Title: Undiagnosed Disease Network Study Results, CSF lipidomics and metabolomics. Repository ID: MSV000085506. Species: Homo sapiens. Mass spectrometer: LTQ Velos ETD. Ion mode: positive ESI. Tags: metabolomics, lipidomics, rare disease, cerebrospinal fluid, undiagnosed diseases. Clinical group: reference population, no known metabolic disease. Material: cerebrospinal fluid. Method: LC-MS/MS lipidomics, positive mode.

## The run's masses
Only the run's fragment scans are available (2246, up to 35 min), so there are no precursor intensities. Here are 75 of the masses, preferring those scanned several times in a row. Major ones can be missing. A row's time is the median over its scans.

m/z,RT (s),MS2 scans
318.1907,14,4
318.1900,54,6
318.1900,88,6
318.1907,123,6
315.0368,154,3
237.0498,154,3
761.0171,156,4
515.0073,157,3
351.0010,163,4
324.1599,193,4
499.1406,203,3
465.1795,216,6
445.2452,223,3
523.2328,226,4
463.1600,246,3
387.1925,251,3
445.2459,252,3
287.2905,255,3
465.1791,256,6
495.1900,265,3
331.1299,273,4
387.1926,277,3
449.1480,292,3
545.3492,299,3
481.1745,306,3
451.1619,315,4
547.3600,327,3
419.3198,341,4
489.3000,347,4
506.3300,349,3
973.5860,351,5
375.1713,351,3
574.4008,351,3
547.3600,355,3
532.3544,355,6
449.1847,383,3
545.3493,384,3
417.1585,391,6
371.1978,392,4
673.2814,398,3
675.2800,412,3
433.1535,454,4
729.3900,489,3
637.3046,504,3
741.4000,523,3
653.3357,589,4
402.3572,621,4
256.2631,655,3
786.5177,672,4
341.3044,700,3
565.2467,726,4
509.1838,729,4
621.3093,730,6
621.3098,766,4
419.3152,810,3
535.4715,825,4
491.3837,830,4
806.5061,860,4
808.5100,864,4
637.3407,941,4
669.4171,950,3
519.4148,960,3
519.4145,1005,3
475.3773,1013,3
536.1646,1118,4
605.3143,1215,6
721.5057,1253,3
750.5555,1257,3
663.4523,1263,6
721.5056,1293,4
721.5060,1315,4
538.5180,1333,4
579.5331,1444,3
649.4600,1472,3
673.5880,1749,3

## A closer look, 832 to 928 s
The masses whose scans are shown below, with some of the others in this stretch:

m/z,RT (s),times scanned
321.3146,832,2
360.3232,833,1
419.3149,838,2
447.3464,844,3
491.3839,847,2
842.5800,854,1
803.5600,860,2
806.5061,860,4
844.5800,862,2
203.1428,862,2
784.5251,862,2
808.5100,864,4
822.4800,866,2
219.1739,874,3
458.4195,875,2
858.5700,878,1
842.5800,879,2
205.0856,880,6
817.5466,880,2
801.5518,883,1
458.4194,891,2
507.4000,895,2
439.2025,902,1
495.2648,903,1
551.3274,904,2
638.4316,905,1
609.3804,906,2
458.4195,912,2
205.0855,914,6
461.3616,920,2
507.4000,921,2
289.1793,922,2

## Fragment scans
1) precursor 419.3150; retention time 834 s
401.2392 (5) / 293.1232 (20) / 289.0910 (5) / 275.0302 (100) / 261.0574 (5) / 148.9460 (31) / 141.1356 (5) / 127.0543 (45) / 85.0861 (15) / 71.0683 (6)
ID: Composition C26H43O4+; not identified further. This scan alone may not settle the call. Some main peaks are unassigned, so the spectrum may be mixed.

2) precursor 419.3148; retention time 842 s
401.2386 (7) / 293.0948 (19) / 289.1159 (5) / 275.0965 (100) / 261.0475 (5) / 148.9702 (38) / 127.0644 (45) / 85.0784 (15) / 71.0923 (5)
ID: Tentative composition C26H43O4+. This scan alone may not settle the call. Some main peaks are unassigned, so the spectrum may be mixed.

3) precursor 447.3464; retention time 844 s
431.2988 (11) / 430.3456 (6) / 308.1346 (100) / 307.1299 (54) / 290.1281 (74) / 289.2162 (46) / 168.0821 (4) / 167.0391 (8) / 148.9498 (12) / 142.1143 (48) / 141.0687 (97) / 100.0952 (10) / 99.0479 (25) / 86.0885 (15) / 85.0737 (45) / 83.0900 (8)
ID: Tentative composition C28H47O4+. Some main peaks are unassigned, so the spectrum may be mixed.

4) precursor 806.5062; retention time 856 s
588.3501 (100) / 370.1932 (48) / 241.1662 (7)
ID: Likely formula C48H69N3O6 ([M+Na]+, ion C48H69N3NaO6+). This scan alone may not settle the call.
Peak assignments: 241.1662 C14H22N2Na+; 588.3501 C38H47NNaO3+

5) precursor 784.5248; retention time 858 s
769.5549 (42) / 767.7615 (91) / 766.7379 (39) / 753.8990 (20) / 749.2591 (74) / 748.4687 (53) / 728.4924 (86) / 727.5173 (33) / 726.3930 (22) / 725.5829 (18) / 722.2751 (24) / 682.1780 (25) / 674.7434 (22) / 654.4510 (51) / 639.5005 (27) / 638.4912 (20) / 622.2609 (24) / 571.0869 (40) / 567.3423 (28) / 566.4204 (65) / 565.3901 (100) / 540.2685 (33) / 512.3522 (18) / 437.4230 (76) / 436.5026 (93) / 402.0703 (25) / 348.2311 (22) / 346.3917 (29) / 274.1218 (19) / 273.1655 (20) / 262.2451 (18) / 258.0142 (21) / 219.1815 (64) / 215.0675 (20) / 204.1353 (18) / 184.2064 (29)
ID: Elutes with scan 4, and the two masses fit one molecule, C48H69N3O6, as [M+Na]+ there and [M+H]+ here. So this ion is probably C48H70N3O6+.

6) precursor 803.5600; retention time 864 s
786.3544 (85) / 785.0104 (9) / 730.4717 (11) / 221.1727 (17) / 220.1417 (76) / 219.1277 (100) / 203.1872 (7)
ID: Tentative composition C48H73N4O6+. The selected precursor is its M+2 isotope peak.

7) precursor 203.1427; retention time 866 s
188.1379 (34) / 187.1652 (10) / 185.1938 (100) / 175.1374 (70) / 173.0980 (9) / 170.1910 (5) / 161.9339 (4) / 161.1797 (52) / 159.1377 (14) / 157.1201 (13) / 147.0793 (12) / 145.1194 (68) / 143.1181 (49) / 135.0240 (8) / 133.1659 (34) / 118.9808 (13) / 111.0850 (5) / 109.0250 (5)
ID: Tentative composition C14H19O+. This scan alone may not settle the call. Some main peaks are unassigned, so the spectrum may be mixed.

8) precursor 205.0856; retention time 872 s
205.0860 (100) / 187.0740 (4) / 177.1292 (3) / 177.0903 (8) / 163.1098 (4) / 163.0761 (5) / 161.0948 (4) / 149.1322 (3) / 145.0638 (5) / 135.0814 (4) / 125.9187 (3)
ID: Composition C12H13O3+; not identified further.
Peak assignments: 135.0814 C9H11O+; 145.0638 C10H9O+; 163.0761 C10H11O2+; 177.0903 C11H13O2+; 205.0860 C12H13O3+ precursor

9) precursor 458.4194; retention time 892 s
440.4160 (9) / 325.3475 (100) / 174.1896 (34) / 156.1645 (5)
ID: Composition C27H56NO4+; not identified further.
Peak assignments: 325.3475 C22H45O+

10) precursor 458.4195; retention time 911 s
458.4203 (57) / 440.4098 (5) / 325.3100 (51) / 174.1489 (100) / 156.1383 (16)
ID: Tentative composition C27H56NO4+. This scan alone may not settle the call.
Peak assignments: 156.1383 C9H18NO+; 174.1489 C9H20NO2+; 325.3100 C21H41O2+; 440.4098 C27H54NO3+; 458.4203 C27H56NO4+ precursor

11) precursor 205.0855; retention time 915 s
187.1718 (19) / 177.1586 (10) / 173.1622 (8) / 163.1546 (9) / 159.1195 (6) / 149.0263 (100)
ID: Tentative composition C12H13O3+. This scan alone may not settle the call. Some main peaks are unassigned, so the spectrum may be mixed.

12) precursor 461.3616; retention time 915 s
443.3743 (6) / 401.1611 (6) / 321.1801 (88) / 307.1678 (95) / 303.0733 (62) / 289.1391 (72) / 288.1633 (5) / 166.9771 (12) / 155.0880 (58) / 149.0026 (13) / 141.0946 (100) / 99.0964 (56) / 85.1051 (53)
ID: Tentative composition C29H49O4+. This scan alone may not settle the call. Some main peaks are unassigned, so the spectrum may be mixed.

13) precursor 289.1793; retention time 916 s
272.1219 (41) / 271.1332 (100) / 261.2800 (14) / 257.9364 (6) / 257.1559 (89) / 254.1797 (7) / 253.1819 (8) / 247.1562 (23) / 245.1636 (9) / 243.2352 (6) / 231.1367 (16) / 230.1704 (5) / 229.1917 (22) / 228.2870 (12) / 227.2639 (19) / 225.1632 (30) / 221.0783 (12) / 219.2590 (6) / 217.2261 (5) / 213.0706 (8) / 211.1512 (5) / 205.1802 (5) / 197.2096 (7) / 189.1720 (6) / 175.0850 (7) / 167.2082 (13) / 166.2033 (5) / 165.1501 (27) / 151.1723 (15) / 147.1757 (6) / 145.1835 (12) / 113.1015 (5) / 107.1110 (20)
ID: Tentative composition C18H25O3+. This scan alone may not settle the call. Some main peaks are unassigned, so the spectrum may be mixed.

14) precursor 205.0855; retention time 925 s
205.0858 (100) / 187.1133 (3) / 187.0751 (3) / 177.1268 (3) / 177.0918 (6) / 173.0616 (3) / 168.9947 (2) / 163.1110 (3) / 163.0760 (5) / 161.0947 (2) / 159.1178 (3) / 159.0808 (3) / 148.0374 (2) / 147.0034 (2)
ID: Tentative composition C12H13O3+.

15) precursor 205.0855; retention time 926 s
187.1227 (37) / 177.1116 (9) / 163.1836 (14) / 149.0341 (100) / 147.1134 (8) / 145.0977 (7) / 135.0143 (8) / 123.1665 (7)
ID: Tentative composition C12H13O3+. This scan alone may not settle the call. Some main peaks are unassigned, so the spectrum may be mixed.

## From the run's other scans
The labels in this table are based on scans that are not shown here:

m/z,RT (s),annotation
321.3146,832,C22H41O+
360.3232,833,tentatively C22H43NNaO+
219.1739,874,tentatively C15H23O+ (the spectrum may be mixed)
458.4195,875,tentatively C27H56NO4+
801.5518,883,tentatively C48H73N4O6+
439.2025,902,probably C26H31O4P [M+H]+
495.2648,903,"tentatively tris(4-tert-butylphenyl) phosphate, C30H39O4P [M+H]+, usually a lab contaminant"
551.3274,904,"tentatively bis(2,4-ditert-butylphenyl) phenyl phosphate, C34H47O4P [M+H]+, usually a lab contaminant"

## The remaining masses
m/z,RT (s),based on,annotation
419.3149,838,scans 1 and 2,probably C26H43O4+ (the spectrum may be mixed)
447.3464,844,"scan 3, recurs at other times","tentatively C28H47O4+ (the spectrum may be mixed) (perhaps background, or a peak's tail)"
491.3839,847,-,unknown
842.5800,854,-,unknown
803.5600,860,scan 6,perhaps an isotope peak of C48H73N4O6+
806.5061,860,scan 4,probably C48H69N3O6 [M+Na]+
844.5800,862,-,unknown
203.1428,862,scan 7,tentatively C14H19O+ (the spectrum may be mixed)
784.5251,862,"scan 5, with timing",probably [M+H]+ of the molecule that gives 806.5061 (C48H69N3O6)
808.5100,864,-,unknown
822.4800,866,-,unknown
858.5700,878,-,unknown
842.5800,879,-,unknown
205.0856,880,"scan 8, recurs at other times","C12H13O3+ (perhaps background, or a peak's tail)"
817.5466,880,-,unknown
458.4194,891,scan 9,C27H56NO4+
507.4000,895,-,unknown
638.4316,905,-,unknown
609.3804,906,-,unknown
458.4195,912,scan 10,tentatively C27H56NO4+
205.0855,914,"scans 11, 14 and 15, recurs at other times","tentatively C12H13O3+ (the spectrum may be mixed) (perhaps background, or a peak's tail)"
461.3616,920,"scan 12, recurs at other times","tentatively C29H49O4+ (the spectrum may be mixed) (perhaps background, or a peak's tail)"
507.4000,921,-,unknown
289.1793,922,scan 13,tentatively C18H25O3+ (the spectrum may be mixed)

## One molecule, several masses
- At 860 s, 2 masses probably come from one molecule, C48H69N3O6: 806.5061 [M+Na]+ and 784.5251 [M+H]+.